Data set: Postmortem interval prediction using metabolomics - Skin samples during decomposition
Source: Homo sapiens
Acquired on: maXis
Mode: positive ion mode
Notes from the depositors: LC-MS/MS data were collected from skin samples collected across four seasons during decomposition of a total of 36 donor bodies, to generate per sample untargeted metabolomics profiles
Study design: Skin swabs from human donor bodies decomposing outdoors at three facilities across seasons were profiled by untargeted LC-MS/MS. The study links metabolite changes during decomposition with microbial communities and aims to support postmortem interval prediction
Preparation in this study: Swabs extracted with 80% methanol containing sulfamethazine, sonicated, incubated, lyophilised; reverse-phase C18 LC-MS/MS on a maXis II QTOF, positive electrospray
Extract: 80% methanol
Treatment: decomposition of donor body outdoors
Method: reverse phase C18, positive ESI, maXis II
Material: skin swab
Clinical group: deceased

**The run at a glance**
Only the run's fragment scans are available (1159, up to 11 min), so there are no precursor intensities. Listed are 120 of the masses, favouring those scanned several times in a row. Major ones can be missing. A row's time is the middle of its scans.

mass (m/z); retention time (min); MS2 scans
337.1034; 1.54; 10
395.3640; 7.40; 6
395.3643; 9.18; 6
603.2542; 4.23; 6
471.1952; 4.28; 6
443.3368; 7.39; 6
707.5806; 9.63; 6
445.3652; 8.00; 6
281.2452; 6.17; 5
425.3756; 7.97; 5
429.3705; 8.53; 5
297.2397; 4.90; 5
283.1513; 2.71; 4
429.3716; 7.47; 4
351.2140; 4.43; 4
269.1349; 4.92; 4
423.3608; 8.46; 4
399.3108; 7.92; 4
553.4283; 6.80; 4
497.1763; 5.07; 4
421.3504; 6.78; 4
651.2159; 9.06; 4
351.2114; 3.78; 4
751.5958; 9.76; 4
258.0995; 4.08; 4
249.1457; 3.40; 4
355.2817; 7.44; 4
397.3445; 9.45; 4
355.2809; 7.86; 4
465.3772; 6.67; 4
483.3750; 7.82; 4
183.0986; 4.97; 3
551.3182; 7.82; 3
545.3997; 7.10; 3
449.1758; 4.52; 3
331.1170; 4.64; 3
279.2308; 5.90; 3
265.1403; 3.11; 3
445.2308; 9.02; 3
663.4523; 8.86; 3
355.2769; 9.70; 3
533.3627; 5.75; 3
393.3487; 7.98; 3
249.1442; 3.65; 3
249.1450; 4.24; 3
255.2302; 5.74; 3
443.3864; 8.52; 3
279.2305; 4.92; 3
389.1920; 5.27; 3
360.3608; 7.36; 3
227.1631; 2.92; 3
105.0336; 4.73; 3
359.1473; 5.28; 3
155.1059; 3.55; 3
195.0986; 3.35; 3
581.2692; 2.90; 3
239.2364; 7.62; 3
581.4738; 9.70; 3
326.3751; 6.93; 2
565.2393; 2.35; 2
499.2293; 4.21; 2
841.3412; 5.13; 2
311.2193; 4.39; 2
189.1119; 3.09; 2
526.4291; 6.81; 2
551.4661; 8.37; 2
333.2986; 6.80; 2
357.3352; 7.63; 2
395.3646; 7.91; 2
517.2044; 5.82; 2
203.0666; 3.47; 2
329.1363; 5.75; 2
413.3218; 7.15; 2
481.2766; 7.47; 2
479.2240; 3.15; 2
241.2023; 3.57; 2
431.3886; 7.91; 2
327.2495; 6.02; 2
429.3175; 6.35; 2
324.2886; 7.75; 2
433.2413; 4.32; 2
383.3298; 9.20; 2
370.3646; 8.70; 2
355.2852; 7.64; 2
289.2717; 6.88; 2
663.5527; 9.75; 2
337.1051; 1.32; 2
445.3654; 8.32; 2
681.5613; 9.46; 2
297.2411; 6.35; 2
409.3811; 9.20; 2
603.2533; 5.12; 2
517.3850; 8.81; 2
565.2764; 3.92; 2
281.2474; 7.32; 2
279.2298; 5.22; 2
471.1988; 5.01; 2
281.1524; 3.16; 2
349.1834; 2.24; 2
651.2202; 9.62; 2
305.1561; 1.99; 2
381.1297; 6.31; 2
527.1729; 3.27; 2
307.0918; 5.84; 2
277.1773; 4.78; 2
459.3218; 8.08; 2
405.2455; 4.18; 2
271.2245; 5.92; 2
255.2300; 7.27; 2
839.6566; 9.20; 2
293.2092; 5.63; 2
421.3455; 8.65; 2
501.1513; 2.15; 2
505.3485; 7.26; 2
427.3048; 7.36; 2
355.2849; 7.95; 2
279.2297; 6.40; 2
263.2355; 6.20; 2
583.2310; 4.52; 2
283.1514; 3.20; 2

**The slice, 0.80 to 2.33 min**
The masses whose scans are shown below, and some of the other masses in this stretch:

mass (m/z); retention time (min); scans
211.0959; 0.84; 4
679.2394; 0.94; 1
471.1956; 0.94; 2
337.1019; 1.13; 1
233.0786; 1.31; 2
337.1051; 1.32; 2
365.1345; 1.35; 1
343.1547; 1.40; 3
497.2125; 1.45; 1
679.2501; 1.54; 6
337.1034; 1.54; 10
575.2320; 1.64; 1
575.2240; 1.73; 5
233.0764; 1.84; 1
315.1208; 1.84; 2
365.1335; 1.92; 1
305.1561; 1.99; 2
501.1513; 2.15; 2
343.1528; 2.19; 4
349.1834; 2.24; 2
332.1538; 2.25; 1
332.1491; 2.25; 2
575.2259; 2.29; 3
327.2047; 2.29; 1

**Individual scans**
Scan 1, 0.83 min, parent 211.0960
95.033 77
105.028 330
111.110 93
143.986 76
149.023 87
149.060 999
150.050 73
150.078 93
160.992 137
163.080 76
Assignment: Tentative composition C11H15O4+. Confidence 0.66.
Peak assignments:
- 95.033: C2H7O4+
- 149.023: C8H5O3+
- 149.060: C9H9O2+
Candidates for C11H14O4 [M+H]+, with the chance of each:
- 2-(2-Hydroxyethoxy)ethyl benzoate, O=C(OCCOCCO)c1ccccc1 0.26
- not listed 0.74

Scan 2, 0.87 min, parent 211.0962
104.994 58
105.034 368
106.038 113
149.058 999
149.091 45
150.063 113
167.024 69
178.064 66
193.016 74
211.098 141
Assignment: [M+H]+ of C11H14O4, probably 2-(2-Hydroxyethoxy)ethyl benzoate, O=C(OCCOCCO)c1ccccc1. Confidence 0.74. Likely class: Benzene and substituted derivatives.
Peak assignments:
- 105.034: C7H5O+ benzoyl
- 149.058: C9H9O2+ (*CCOC(=O)c1ccccc1)
- 211.098: C11H15O4+ (precursor)
Candidates for C11H14O4 [M+H]+, with the chance of each:
- 2-(2-Hydroxyethoxy)ethyl benzoate, O=C(OCCOCCO)c1ccccc1 0.74
- not listed 0.26

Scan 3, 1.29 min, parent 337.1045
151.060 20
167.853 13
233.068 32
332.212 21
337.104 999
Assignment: Tentative composition C18H18NaO5+. This ion alone may not settle the call.

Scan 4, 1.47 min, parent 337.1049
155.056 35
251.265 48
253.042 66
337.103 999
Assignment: Tentative composition C18H18NaO5+. This ion alone may not settle the call.

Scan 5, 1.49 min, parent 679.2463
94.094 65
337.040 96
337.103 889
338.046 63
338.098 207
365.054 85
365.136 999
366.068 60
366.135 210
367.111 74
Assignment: Tentative composition C35H35N8O5S+. A better scan would help confirm this. Confidence 0.59.
Candidates for C35H34N8O5S [M+H]+, with the chance of each:
- [C-]#[N+]C(=Cc1cc2c(s1)-c1ccc(N(C)CCOC(=O)NCc3ccc(COc4nc(N)nc5nc[nH]c45)cc3)cc1C2(C)C)C(=O)OC 0.17
- COC(=O)C(C#N)=Cc1cc2c(s1)-c1ccc(N(C)CCOC(=O)NCc3ccc(COc4nc(N)nc5nc[nH]c45)cc3)cc1C2(C)C 0.08
- not listed 0.75

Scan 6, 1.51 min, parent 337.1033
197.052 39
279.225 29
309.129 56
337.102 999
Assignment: Tentative composition C18H18NaO5+. This ion alone may not settle the call.

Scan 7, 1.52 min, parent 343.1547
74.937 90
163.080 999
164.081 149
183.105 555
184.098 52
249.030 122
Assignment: Composition C20H23O5+; not identified further. A better scan would help confirm this. Much of the strong signal is not assigned to this ion.

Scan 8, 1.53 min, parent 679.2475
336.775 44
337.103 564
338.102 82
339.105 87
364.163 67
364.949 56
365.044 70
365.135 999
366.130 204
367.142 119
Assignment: Tentative composition C35H35N8O5S+. A better scan would help confirm this. Confidence 0.58.
Candidates for C35H34N8O5S [M+H]+, with the chance of each:
- [C-]#[N+]C(=Cc1cc2c(s1)-c1ccc(N(C)CCOC(=O)NCc3ccc(COc4nc(N)nc5nc[nH]c45)cc3)cc1C2(C)C)C(=O)OC 0.17
- COC(=O)C(C#N)=Cc1cc2c(s1)-c1ccc(N(C)CCOC(=O)NCc3ccc(COc4nc(N)nc5nc[nH]c45)cc3)cc1C2(C)C 0.08
- not listed 0.75

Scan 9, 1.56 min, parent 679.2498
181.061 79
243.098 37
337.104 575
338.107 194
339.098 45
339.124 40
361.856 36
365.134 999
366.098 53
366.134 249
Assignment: Tentative composition C35H35N8O5S+. A better scan would help confirm this. Confidence 0.59.
Candidates for C35H34N8O5S [M+H]+, with the chance of each:
- [C-]#[N+]C(=Cc1cc2c(s1)-c1ccc(N(C)CCOC(=O)NCc3ccc(COc4nc(N)nc5nc[nH]c45)cc3)cc1C2(C)C)C(=O)OC 0.17
- COC(=O)C(C#N)=Cc1cc2c(s1)-c1ccc(N(C)CCOC(=O)NCc3ccc(COc4nc(N)nc5nc[nH]c45)cc3)cc1C2(C)C 0.08
- not listed 0.75

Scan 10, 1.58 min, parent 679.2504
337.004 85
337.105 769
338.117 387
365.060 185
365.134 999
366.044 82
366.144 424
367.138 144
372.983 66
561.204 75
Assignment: Tentative composition C35H35N8O5S+. A better scan would help confirm this. Confidence 0.64.
Candidates for C35H34N8O5S [M+H]+, with the chance of each:
- [C-]#[N+]C(=Cc1cc2c(s1)-c1ccc(N(C)CCOC(=O)NCc3ccc(COc4nc(N)nc5nc[nH]c45)cc3)cc1C2(C)C)C(=O)OC 0.19
- COC(=O)C(C#N)=Cc1cc2c(s1)-c1ccc(N(C)CCOC(=O)NCc3ccc(COc4nc(N)nc5nc[nH]c45)cc3)cc1C2(C)C 0.06
- not listed 0.75

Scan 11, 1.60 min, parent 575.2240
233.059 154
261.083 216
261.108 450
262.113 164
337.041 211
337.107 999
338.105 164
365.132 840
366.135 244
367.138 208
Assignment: C31H36NaO9+; most likely C31H36O9 as [M+Na]+. No structure assigned. Confidence 0.76.
Peak assignments:
- 261.108: C13H18NaO4+
- 365.132: C20H22NaO5+

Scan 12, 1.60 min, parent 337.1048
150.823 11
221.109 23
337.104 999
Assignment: Tentative composition C20H17O5+. A better scan would help confirm this.

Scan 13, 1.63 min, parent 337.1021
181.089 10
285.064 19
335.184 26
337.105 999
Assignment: Tentative composition C20H17O5+. A better scan would help confirm this.

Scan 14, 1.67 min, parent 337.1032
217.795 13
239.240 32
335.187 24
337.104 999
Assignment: Tentative composition C18H18NaO5+. This ion alone may not settle the call.

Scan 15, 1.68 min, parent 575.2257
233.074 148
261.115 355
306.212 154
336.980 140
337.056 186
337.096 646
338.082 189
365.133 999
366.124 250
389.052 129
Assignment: C31H36NaO9+; most likely C31H36O9 as [M+Na]+. No structure assigned. A better scan would help confirm this. Confidence 0.74.
Peak assignments:
- 261.115: C15H17O4+
- 337.096: C16H17O8+
- 365.133: C20H22NaO5+

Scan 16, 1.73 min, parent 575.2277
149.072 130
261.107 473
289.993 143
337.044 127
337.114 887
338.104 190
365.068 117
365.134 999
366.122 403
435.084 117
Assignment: C31H36NaO9+; most likely C31H36O9 as [M+Na]+. No structure assigned. A better scan would help confirm this. Confidence 0.74.
Peak assignments:
- 261.107: C13H18NaO4+
- 365.068: C20H13O7+
- 365.134: C20H22NaO5+

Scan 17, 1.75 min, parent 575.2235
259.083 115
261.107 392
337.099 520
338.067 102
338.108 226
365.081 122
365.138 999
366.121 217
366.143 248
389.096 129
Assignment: C31H36NaO9+; most likely C31H36O9 as [M+Na]+. No structure assigned. Confidence 0.75.
Peak assignments:
- 259.083: C11H15O7+
- 261.107: C13H18NaO4+
- 365.081: C15H18NaO9+
- 389.096: C21H18NaO6+

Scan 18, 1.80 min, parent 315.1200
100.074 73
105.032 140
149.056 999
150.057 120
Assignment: Composition C18H19O5+; not identified further. A better scan would help confirm this. Much of the strong signal is not assigned to this ion.

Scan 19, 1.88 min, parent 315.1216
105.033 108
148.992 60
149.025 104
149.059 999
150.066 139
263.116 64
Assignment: [M+H]+ of C18H18O5, probably Diethylene glycol dibenzoate, O=C(OCCOCCOC(=O)c1ccccc1)c1ccccc1. Confidence 0.83.
Peak assignments:
- 105.033: C7H5O+ benzoyl
- 149.025: C8H5O3+
- 149.059: C9H9O2+ (*CCOC(=O)c1ccccc1)
Candidates for C18H18O5 [M+H]+, with the chance of each:
- Diethylene glycol dibenzoate, O=C(OCCOCCOC(=O)c1ccccc1)c1ccccc1 0.83
- not listed 0.17

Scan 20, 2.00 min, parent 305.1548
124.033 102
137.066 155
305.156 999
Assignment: Tentative composition C12H26NaO7+. This ion alone may not settle the call.

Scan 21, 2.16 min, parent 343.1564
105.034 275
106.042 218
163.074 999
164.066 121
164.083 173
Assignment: [M+H]+ of C20H22O5, probably Di(propylene glycol) dibenzoate, CC(COCC(C)OC(=O)c1ccccc1)OC(=O)c1ccccc1. Confidence 0.83.
Peak assignments:
- 105.034: C7H5O+ benzoyl
- 163.074: C10H11O2+ (*CC(C)OC(=O)c1ccccc1)
Candidates for C20H22O5 [M+H]+, with the chance of each:
- Di(propylene glycol) dibenzoate, CC(COCC(C)OC(=O)c1ccccc1)OC(=O)c1ccccc1 0.83
- not listed 0.17

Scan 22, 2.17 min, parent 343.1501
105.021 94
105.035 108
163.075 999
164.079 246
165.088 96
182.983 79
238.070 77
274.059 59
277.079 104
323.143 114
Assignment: [M+H]+ of C20H22O5, probably Di(propylene glycol) dibenzoate, CC(COCC(C)OC(=O)c1ccccc1)OC(=O)c1ccccc1. A better scan would help confirm this. Confidence 0.70.
Peak assignments:
- 105.035: C7H5O+ benzoyl
- 163.075: C10H11O2+ (*CC(C)OC(=O)c1ccccc1)
Candidates for C20H22O5 [M+H]+, with the chance of each:
- Di(propylene glycol) dibenzoate, CC(COCC(C)OC(=O)c1ccccc1)OC(=O)c1ccccc1 0.70
- 2-(2-benzoyloxypropoxy)propyl benzoate, CC(COC(=O)c1ccccc1)OCC(C)OC(=O)c1ccccc1 0.04
- not listed 0.26

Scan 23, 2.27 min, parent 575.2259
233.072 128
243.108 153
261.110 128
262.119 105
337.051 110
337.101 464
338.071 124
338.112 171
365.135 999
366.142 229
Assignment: C31H36NaO9+; most likely C31H36O9 as [M+Na]+. No structure assigned. A better scan would help confirm this. Confidence 0.71.
Peak assignments:
- 243.108: C8H19O8+
- 337.051: C13H14NaO9+
- 337.101: C18H18NaO5+

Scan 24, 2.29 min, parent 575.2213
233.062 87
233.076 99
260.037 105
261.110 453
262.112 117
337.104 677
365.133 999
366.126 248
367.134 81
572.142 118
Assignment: C31H36NaO9+; most likely C31H36O9 as [M+Na]+. No structure assigned. A better scan would help confirm this. Confidence 0.72.
Peak assignments:
- 233.076: C11H14NaO4+
- 365.133: C20H22NaO5+

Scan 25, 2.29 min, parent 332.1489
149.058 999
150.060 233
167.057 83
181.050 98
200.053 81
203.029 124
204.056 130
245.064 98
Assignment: Tentative composition C18H22NO5+. A better scan would help confirm this. Much of the strong signal is not assigned to this ion.

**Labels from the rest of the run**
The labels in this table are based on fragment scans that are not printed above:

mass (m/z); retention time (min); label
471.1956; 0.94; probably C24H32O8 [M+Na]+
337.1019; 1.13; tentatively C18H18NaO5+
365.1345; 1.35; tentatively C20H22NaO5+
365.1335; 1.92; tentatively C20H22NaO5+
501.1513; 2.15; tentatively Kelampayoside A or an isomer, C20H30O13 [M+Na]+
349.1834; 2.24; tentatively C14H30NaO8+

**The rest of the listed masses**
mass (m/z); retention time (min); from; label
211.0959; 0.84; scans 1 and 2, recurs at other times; likely 2-(2-Hydroxyethoxy)ethyl benzoate, C11H14O4 [M+H]+, usually a lab contaminant (perhaps background, or a peak's tail)
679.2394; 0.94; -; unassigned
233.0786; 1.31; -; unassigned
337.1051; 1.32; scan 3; tentatively C18H18NaO5+
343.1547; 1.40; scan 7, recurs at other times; probably C20H23O5+ (the spectrum may be mixed) (perhaps background, or a peak's tail)
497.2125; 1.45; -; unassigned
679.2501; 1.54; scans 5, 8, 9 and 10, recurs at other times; tentatively C35H35N8O5S+ (perhaps background, or a peak's tail)
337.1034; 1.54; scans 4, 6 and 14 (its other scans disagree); tentatively C18H18NaO5+
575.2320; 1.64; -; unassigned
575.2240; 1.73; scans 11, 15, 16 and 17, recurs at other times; probably C31H36O9 [M+Na]+ (perhaps background, or a peak's tail)
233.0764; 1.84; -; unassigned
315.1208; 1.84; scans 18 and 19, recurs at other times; likely Diethylene glycol dibenzoate, C18H18O5 [M+H]+, usually a lab contaminant (perhaps background, or a peak's tail)
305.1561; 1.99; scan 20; tentatively C12H26NaO7+
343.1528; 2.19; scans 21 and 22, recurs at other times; likely Di(propylene glycol) dibenzoate, C20H22O5 [M+H]+, usually a lab contaminant (perhaps background, or a peak's tail)
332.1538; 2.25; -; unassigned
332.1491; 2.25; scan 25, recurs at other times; tentatively C18H22NO5+ (the spectrum may be mixed) (perhaps background, or a peak's tail)
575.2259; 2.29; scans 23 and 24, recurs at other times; probably C31H36O9 [M+Na]+ (perhaps background, or a peak's tail)
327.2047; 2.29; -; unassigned